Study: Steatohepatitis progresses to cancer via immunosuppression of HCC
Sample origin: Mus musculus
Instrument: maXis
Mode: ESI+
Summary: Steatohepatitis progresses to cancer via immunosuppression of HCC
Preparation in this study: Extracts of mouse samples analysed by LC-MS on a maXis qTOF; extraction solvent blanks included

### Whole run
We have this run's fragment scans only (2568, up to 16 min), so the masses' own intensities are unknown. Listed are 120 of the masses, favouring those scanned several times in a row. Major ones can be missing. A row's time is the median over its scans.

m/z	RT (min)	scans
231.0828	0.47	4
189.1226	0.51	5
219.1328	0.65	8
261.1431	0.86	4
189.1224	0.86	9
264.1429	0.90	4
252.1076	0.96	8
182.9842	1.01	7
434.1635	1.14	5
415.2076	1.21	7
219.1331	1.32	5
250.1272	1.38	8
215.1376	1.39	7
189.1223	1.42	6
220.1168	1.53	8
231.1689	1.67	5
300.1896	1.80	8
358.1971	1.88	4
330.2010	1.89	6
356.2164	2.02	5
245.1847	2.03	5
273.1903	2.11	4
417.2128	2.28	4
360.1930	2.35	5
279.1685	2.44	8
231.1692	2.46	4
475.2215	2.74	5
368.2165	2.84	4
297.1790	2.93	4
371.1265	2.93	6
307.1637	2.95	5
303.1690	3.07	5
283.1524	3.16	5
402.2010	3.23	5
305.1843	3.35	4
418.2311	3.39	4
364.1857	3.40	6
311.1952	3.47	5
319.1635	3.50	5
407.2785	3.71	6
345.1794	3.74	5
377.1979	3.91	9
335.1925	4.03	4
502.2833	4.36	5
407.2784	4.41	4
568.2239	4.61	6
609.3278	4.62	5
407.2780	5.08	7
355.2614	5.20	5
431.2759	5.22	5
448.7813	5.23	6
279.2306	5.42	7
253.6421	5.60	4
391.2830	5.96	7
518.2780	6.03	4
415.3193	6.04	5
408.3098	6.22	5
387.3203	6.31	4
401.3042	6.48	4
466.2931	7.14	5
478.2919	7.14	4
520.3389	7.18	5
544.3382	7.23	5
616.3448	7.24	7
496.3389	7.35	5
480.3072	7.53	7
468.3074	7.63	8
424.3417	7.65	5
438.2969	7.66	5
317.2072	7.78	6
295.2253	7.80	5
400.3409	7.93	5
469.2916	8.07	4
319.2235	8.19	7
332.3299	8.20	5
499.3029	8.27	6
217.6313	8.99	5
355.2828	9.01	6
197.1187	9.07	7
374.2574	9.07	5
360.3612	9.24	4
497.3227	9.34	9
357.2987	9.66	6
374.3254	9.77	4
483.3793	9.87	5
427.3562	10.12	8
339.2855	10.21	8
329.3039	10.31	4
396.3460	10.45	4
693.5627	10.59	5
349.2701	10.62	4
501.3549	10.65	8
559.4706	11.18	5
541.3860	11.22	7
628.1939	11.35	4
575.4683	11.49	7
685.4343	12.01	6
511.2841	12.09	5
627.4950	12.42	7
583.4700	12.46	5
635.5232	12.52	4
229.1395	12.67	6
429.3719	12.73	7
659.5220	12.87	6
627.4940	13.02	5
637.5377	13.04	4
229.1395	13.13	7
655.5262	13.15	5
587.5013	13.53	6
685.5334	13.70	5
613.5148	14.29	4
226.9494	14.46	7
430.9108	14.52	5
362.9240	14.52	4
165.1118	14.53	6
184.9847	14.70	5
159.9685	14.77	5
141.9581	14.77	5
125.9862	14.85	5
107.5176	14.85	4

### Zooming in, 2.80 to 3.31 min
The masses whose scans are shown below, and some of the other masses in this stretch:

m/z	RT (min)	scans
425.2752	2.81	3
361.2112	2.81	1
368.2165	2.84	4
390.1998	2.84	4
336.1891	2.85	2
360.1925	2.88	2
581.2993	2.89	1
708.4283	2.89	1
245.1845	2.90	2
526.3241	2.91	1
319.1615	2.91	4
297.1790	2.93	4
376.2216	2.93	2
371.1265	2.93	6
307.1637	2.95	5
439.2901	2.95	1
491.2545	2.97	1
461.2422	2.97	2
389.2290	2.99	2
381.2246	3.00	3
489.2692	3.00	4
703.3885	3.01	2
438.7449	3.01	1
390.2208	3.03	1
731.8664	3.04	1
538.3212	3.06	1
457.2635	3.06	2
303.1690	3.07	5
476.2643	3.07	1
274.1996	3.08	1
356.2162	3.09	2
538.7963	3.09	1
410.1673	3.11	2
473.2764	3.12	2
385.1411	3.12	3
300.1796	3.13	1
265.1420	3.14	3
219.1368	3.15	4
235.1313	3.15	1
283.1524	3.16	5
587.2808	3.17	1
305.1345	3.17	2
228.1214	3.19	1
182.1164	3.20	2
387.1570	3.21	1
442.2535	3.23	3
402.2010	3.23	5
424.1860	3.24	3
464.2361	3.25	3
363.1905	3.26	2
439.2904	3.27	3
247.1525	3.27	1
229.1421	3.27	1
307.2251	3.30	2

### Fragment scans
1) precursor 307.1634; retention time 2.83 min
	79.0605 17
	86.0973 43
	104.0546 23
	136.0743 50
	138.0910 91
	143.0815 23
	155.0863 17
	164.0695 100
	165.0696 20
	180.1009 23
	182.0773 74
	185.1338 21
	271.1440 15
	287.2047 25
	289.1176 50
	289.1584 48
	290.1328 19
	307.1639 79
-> Best ion formula, uncertain: C16H23N2O4+.

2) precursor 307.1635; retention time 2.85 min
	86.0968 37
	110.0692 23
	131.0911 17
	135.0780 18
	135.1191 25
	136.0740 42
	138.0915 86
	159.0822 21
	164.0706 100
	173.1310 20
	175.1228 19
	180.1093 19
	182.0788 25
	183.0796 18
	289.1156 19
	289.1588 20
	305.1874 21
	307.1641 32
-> Best ion formula, uncertain: C16H23N2O4+. A better scan would help confirm this.

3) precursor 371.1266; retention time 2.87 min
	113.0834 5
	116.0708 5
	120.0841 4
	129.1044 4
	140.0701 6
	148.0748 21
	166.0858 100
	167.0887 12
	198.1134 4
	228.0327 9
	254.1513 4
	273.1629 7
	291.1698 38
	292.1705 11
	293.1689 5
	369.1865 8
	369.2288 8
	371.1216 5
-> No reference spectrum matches. No confident formula. Mass differences fit SO3 to 291.1698. By mass alone: 116.0708 C5H10NO2+.

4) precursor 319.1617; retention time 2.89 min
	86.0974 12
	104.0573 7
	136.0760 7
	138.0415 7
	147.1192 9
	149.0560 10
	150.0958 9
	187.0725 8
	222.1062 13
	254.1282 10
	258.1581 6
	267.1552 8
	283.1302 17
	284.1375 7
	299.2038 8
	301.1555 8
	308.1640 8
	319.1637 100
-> Best ion formula, uncertain: C17H23N2O4+. A better scan would help confirm this.

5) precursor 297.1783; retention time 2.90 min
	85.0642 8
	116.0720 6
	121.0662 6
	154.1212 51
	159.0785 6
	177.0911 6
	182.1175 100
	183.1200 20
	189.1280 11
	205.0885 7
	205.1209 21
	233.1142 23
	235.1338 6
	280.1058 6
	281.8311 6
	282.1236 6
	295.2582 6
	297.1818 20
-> Likely formula C15H24N2O4 ([M+H]+, ion C15H25N2O4+). A better scan would help confirm this. Confidence 0.70.
Peak formulas, by exact mass:
  85.0642: C5H9O+
  154.1212: C9H16NO+ loss of C6H9NO3
  177.0911: C11H13O2+ loss of C4H12N2O2
  182.1175: C10H16NO2+ loss of C5H9NO2
  189.1280: C13H17O+ loss of C2H8N2O3
  205.1209: C13H17O2+ loss of C2H8N2O2
  235.1338: C14H19O3+ loss of CH6N2O
  297.1818: precursor

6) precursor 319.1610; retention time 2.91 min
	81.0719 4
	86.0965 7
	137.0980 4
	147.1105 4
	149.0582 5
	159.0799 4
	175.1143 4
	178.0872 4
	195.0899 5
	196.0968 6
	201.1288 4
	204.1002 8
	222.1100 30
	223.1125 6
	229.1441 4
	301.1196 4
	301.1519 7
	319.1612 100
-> Comes out with scan 5, and the two masses fit one molecule, C15H24N2O4, as [M+H]+ there and [M+Na]+ here. That would make the ion C15H24N2NaO4+.
Peak formulas, by exact mass:
  86.0965: C5H12N+
  149.0582: C9H9O2+ loss of C6H15N2NaO2
  159.0799: C11H11O+
  195.0899: C13H11N2+
  196.0968: C10H14NO3+ loss of C5H10NNaO
  229.1441: C12H21O4+ loss of C3H3N2Na
  301.1519: C15H22N2NaO3+ loss of H2O
  319.1612: precursor

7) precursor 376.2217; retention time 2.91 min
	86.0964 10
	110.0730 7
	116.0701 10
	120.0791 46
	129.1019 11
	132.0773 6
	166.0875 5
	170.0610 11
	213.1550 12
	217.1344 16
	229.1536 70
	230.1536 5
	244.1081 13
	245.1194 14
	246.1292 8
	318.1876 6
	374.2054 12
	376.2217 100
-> Best ion formula, uncertain: C20H30N3O4+. Confidence 0.61.
Peak formulas, by exact mass:
  86.0964: C5H12N+
  116.0701: C5H10NO2+
  129.1019: C6H13N2O+
  132.0773: C4H10N3O2+
  217.1344: C13H17N2O+ loss of C7H13NO3
  229.1536: C11H21N2O3+ loss of C9H9NO
  230.1536: C15H20NO+ loss of C5H10N2O3
  244.1081: C13H14N3O2+ loss of C7H16O2
  245.1194: C18H15N+•
  376.2217: precursor
Structure candidates for C20H29N3O4 [M+H]+, most likely first:
  Phe-Pro-Ile, CCC(C)C(NC(=O)C1CCCN1C(=O)C(N)Cc1ccccc1)C(=O)O, p=21%
  CC(C)C(NC(=O)C1CCN(C(=O)C(N)Cc2ccccc2)CC1)C(=O)O, p=7%
  COC(=O)C(NC(=O)C1CCCN1C(=O)C(N)Cc1ccccc1)C(C)C (in silico), p=3%
  something else, p=69%

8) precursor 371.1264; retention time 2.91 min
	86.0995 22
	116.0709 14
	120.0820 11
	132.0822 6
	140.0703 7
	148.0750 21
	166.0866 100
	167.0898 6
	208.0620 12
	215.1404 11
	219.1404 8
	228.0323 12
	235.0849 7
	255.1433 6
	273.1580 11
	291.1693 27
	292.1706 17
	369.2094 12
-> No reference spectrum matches. No confident formula. Mass differences fit SO3 to 291.1693. By mass alone: 116.0709 C5H10NO2+.

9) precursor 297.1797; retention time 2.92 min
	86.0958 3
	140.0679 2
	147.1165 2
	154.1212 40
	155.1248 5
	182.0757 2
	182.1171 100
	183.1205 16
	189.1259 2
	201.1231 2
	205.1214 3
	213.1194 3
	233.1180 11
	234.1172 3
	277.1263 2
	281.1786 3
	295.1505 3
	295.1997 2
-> Likely formula C15H24N2O4 ([M+H]+, ion C15H25N2O4+). Confidence 0.72.
Peak formulas, by exact mass:
  154.1212: C9H16NO+ loss of C6H9NO3
  182.1171: C10H16NO2+ loss of C5H9NO2
  233.1180: C14H17O3+

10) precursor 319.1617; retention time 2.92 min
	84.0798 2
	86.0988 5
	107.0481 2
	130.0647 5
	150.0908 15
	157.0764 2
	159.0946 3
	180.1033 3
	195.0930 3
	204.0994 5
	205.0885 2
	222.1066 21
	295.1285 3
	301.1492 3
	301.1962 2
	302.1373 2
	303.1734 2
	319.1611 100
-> Appears at about the same time as scan 5, and together they fit one molecule, C15H24N2O4, as [M+H]+ there and [M+Na]+ here. Going by this scan only: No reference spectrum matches. Formula candidates: C18H21F2N2O+ 0.87; C12H23N4O6+ 0.09. The first would be C18H20F2N2O as [M+H]+. If C18H21F2N2O+: peaks explained: 301.1492 C18H19F2N2+, 222.1066 C13H14F2N+, 195.0930 C10H12FN2O+, 150.0908 C9H12NO+, 107.0481 C7H7O+, 84.0798 C5H10N+.

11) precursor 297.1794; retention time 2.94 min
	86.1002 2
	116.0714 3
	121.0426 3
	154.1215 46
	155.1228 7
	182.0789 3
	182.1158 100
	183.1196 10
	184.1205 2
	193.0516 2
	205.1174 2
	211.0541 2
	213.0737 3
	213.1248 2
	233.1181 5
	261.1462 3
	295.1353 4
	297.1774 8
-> Likely formula C15H24N2O4 ([M+H]+, ion C15H25N2O4+). Confidence 0.72.
Peak formulas, by exact mass:
  154.1215: C9H16NO+ loss of C6H9NO3
  182.1158: C10H16NO2+ loss of C5H9NO2
  233.1181: C14H17O3+
  297.1774: precursor

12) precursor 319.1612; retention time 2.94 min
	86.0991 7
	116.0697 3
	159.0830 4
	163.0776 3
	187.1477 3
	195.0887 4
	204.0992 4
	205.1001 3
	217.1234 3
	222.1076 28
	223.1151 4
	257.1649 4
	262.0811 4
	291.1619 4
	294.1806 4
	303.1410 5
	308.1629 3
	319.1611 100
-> Comes out with scan 5, and together they fit one molecule, C15H24N2O4, as [M+H]+ there and [M+Na]+ here. Without that clue: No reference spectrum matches. No confident formula. By mass alone: 116.0697 C5H10NO2+.

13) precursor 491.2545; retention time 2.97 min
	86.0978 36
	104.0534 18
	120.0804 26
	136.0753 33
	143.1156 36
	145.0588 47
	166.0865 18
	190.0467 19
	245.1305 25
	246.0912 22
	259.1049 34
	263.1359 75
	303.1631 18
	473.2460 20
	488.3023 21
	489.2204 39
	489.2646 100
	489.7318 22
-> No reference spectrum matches. No confident formula. Mass differences fit H2O to 473.2460. By mass alone: 120.0804 C8H10N+.

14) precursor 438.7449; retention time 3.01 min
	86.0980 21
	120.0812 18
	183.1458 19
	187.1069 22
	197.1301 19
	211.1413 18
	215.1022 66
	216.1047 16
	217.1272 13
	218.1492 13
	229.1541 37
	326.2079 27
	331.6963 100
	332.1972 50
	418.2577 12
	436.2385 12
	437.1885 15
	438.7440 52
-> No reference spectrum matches. No confident formula. By mass alone: 120.0812 C8H10N+.

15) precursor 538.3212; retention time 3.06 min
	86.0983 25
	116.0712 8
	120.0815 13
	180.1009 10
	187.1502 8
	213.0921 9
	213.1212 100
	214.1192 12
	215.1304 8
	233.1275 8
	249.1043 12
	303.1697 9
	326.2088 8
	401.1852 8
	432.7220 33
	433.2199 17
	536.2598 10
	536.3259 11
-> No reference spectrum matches. No confident formula. By mass alone: 120.0815 C8H10N+, 116.0712 C5H10NO2+.

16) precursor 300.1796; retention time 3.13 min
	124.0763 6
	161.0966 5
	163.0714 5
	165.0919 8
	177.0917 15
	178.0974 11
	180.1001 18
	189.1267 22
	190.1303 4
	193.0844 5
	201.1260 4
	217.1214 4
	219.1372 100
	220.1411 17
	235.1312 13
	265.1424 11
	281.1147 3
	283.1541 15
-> Likely formula C15H22O5 ([M+NH4]+, ion C15H26NO5+). Confidence 0.98.
Peak formulas, by exact mass:
  161.0966: C11H13O+
  178.0974: C11H14O2+•
  180.1001: C10H14NO2+ loss of C5H12O3
  189.1267: C13H17O+
  217.1214: C14H17O2+
  219.1372: C14H19O2+
  235.1312: C14H19O3+
  265.1424: C15H21O4+ loss of H2O + NH3
  283.1541: C15H23O5+ loss of NH3

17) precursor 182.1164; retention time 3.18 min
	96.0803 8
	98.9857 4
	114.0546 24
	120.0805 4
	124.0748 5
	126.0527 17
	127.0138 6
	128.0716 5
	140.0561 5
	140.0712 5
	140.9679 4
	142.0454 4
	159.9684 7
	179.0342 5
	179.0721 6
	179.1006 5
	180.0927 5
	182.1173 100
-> Likely formula C10H15NO2 ([M+H]+, ion C10H16NO2+).

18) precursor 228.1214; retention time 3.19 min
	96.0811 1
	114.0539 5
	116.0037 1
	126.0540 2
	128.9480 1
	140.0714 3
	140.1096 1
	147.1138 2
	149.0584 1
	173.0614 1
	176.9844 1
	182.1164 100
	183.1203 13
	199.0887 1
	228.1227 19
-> Likely formula C11H17NO4 ([M+H]+, ion C11H18NO4+). Confidence 0.97. Likely class: Carboxylic acids and derivatives.
Peak formulas, by exact mass:
  114.0539: C5H8NO2+ loss of C6H10O2
  182.1164: C10H16NO2+ loss of CH2O2
  228.1227: precursor
Structure candidates for C11H17NO4 [M+H]+, most likely first:
  2-(2,6-dioxopiperidin-1-yl)-4-methylpentanoic acid, CC(C)CC(C(=O)O)N1C(=O)CCCC1=O, p=14%
  2-(2,6-dioxopiperidin-1-yl)-3-methylpentanoic acid, CCC(C)C(C(=O)O)N1C(=O)CCCC1=O, p=14%
  2-(2,6-dioxopiperidin-1-yl)hexanoic acid, CCCCC(C(=O)O)N1C(=O)CCCC1=O, p=8%
  something else, p=64%

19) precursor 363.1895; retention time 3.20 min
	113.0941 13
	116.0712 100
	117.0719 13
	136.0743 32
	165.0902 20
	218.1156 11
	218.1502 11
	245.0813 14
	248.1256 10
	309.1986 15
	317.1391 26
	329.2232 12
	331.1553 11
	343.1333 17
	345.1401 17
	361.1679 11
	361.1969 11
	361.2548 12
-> Likely formula C19H26N2O5 ([M+H]+, ion C19H27N2O5+). Confidence 0.79.
Peak formulas, by exact mass:
  116.0712: C5H10NO2+
  136.0743: C8H10NO+
  165.0902: C10H13O2+ loss of C9H14N2O3
  218.1156: C13H16NO2+ loss of C6H11NO3
  245.0813: C14H13O4+ loss of C5H14N2O
  248.1256: C14H18NO3+ loss of C5H9NO2
  317.1391: C18H21O5+ loss of CH6N2
Structure candidates for C19H26N2O5 [M+H]+, most likely first:
  CC(C)(C)OC(=O)NC(Cc1ccccc1)C(=O)N1CCCC1C(=O)O, p=19%
  CCCCC(=O)NC(Cc1ccc(O)cc1)C(=O)N1CCCC1C(=O)O (in silico), p=3%
  something else, p=78%

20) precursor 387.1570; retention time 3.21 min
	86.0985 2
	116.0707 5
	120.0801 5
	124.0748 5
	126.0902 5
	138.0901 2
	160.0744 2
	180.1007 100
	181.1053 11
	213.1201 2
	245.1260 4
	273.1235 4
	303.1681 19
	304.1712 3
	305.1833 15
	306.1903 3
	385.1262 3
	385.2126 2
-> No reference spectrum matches. Formula candidates: C17H27N2O6S+ 0.12. By mass alone: 120.0801 C8H10N+, 116.0707 C5H10NO2+.

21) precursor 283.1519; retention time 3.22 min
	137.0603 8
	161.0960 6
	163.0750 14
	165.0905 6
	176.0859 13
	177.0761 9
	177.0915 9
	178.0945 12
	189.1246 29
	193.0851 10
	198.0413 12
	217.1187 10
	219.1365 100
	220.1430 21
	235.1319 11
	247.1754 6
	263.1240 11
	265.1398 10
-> Comes out with scan 16, and together they fit one molecule, C15H22O5, as [M+NH4]+ there and [M+H]+ here. That would make the ion C15H23O5+.
Peak formulas, by exact mass:
  137.0603: C8H9O2+ loss of C7H14O3
  161.0960: C11H13O+ loss of C4H10O4
  163.0750: C10H11O2+ loss of C5H12O3
  165.0905: C10H13O2+ loss of C5H10O3
  177.0761: C7H13O5+ loss of C8H10
  177.0915: C11H13O2+ loss of C4H10O3
  193.0851: C11H13O3+ loss of C4H10O2
  219.1365: C14H19O2+ loss of CH2O2 + H2O
  235.1319: C14H19O3+ loss of CH4O2

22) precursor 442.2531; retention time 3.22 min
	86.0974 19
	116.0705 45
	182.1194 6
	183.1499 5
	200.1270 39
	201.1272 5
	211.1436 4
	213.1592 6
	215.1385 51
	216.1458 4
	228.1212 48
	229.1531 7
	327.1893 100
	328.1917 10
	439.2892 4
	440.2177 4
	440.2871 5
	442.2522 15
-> [M+H]+ of C21H35N3O7; a weak lead is COC(=O)CCC(=O)NC(CC(C)C)C(=O)NC(C(=O)N1CCCC1C(=O)O)C(C)C or something close to it. Confidence 0.52.
Peak formulas, by exact mass:
  86.0974: C5H12N+
  116.0705: C5H10NO2+
  183.1499: C10H19N2O+
  200.1270: C10H18NO3+
  201.1272: C14H17O+
  213.1592: C11H21N2O2+
  215.1385: C10H19N2O3+
  228.1212: C11H18NO4+
  229.1531: C11H21N2O3+
  327.1893: C16H27N2O5+ loss of C5H9NO2
  442.2522: precursor
Structure candidates for C21H35N3O7 [M+H]+, most likely first:
  COC(=O)CCC(=O)NC(CC(C)C)C(=O)NC(C(=O)N1CCCC1C(=O)O)C(C)C, p=11%
  CC(C)CC(NC(=O)CCCC(=O)O)C(=O)NC(C(=O)N1CCCC1C(=O)O)C(C)C (in silico), p=3%
  something else, p=86%

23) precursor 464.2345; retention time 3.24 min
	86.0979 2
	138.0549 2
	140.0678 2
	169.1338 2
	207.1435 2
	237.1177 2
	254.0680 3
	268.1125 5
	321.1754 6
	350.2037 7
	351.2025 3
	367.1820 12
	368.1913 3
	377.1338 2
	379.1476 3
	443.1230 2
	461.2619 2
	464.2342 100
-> Comes out with scan 22, and the two masses fit one molecule, C21H35N3O7, as [M+H]+ there and [M+Na]+ here. [M+Na]+ of C21H35N3O7; a weak lead is COC(=O)CCC(=O)NC(CC(C)C)C(=O)NC(C(=O)N1CCCC1C(=O)O)C(C)C or something close to it. Confidence 0.51. Likely class: Carboxylic acids and derivatives. Another ion of the same compound would help confirm this.
Peak formulas, by exact mass:
  138.0549: C7H8NO2+
  140.0678: C5H11NNaO2+
  169.1338: C9H17N2O+
  268.1125: C8H18N3O7+ loss of C13H17Na
  321.1754: C15H26N2NaO4+ loss of C6H9NO3
  367.1820: C16H28N2NaO6+ loss of C5H7NO
  379.1476: C16H24N2NaO7+ loss of C5H11N
  464.2342: precursor

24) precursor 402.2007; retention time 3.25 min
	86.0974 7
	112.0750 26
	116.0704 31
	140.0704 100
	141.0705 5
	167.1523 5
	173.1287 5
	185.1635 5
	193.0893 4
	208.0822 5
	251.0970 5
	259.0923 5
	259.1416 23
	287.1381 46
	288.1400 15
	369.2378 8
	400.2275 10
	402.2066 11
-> Likely formula C21H27N3O5 ([M+H]+, ion C21H28N3O5+). Confidence 0.94.
Peak formulas, by exact mass:
  86.0974: C5H12N+
  112.0750: C6H10NO+
  116.0704: C5H10NO2+
  140.0704: C7H10NO2+
  141.0705: C11H9+
  173.1287: C8H17N2O2+
  185.1635: C10H21N2O+
  259.1416: C15H19N2O2+ loss of C6H9NO3
  287.1381: C16H19N2O3+ loss of C5H9NO2
Structure candidates for C21H27N3O5 [M+H]+, most likely first:
  CC(=O)N1CCCC1C(=O)NC(Cc1ccccc1)C(=O)N1CCCC1C(=O)O (in silico), p=23%
  something else, p=77%

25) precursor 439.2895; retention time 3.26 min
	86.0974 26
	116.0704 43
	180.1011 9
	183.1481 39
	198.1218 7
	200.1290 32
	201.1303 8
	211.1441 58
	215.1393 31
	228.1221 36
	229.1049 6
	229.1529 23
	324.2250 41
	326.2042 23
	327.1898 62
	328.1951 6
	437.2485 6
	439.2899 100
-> Likely formula C22H38N4O5 ([M+H]+, ion C22H39N4O5+). Confidence 0.98.
Peak formulas, by exact mass:
  116.0704: C5H10NO2+
  180.1011: C10H14NO2+
  183.1481: C10H19N2O+
  198.1218: C9H16N3O2+
  200.1290: C10H18NO3+
  211.1441: C11H19N2O2+
  215.1393: C10H19N2O3+
  228.1221: C11H18NO4+
  229.1529: C11H21N2O3+
  324.2250: C17H30N3O3+ loss of C5H9NO2
  326.2042: C16H28N3O4+ loss of C6H11NO
  327.1898: C16H27N2O5+ loss of C6H12N2
  439.2899: precursor
Structure candidates for C22H38N4O5 [M+H]+, most likely first:
  CCC(C)C(N)C(=O)N1CCCC1C(=O)NC(CC(C)C)C(=O)N1CCCC1C(=O)O (in silico), p=5%
  CC(C)CC(N)C(=O)N1CCCC1C(=O)NC(CC(C)C)C(=O)N1CCCC1C(=O)O (in silico), p=4%
  CCC(C)C(NC(=O)C1CCCN1C(=O)C(N)CC(C)C)C(=O)N1CCCC1C(=O)O (in silico), p=3%
  something else, p=88%

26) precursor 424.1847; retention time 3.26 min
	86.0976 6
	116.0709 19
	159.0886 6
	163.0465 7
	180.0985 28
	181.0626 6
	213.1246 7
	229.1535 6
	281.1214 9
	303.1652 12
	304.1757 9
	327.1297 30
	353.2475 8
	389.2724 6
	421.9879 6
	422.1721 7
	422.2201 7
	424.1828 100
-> Comes out with scan 24, and together they fit one molecule, C21H27N3O5, as [M+H]+ there and [M+Na]+ here. Going by this scan only: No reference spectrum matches. No confident formula. By mass alone: 116.0709 C5H10NO2+.

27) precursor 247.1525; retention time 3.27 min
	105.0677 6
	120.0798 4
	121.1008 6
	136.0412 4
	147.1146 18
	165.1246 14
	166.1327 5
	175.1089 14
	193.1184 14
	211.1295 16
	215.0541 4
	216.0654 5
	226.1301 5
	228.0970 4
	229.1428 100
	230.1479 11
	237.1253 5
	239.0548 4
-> Best ion formula, uncertain: C12H23O5+. A better scan would help confirm this. Confidence 0.82.
Peak formulas, by exact mass:
  121.1008: C9H13+
  229.1428: C12H21O4+ loss of H2O

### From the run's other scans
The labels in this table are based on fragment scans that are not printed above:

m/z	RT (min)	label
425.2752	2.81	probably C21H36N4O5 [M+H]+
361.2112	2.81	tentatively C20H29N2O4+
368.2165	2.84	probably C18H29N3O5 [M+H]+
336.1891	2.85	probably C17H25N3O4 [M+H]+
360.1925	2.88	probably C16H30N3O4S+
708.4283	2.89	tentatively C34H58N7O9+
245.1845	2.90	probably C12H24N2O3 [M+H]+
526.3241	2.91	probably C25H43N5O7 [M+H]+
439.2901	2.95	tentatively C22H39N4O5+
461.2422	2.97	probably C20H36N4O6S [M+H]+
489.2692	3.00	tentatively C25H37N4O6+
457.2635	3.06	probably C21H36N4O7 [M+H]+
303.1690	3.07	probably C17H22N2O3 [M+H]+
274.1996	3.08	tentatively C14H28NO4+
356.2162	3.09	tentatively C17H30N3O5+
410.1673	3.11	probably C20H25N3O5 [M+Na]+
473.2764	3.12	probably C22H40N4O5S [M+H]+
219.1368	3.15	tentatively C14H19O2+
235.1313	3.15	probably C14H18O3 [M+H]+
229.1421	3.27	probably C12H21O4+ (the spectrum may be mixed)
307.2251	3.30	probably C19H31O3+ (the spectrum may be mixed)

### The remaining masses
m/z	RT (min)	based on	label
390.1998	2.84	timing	probably [M+Na]+ of the molecule that gives 368.2165 (C18H29N3O5)
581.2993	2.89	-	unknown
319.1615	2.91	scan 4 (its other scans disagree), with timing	tentatively C17H23N2O4+, though it may just be [M+Na]+ of the molecule that gives 297.1790 (C15H24N2O4)
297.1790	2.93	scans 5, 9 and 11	probably C15H24N2O4 [M+H]+
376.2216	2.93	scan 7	tentatively C20H30N3O4+
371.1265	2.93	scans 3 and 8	unknown
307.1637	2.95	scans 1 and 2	tentatively C16H23N2O4+
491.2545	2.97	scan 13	unknown
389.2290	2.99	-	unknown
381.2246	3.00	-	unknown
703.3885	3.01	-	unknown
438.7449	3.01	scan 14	unknown
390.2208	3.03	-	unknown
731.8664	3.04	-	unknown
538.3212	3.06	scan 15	unknown
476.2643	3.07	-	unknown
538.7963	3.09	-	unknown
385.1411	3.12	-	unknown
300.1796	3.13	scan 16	probably C15H22O5 [M+NH4]+
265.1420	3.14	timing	probably [M+H-H2O]+ of the molecule that gives 300.1796 (C15H22O5)
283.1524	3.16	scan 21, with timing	probably [M+H]+ of the molecule that gives 300.1796 (C15H22O5)
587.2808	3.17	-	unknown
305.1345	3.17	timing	probably [M+Na]+ of the molecule that gives 300.1796 (C15H22O5)
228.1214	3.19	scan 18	probably C11H17NO4 [M+H]+
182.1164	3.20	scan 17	probably C10H15NO2 [M+H]+
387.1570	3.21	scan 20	unknown
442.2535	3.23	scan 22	tentatively COC(=O)CCC(=O)NC(CC(C)C)C(=O)NC(C(=O)N1CCCC1C(=O)O)C(C)C or an isomer, C21H35N3O7 [M+H]+
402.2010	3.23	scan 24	probably C21H27N3O5 [M+H]+
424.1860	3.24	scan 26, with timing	probably [M+Na]+ of the molecule that gives 402.2010 (C21H27N3O5)
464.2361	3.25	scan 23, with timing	probably [M+Na]+ of the molecule that gives 442.2535 (C21H35N3O7)
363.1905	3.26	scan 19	probably C19H26N2O5 [M+H]+
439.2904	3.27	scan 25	probably C22H38N4O5 [M+H]+
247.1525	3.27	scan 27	tentatively C12H23O5+

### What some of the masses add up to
- At 2.84 min, 2 masses probably come from one molecule, C18H29N3O5: 368.2165 [M+H]+ and 390.1998 [M+Na]+.
- At 3.13 min, 4 masses probably come from one molecule, C15H22O5: 300.1796 [M+NH4]+, 283.1524 [M+H]+, 305.1345 [M+Na]+ and 265.1420 [M+H-H2O]+.
- At 3.23 min, 2 masses probably come from one molecule, tentatively COC(=O)CCC(=O)NC(CC(C)C)C(=O)NC(C(=O)N1CCCC1C(=O)O)C(C)C or an isomer (C21H35N3O7): 442.2535 [M+H]+ and 464.2361 [M+Na]+.
- At 3.23 min, 2 masses probably come from one molecule, C21H27N3O5: 402.2010 [M+H]+ and 424.1860 [M+Na]+.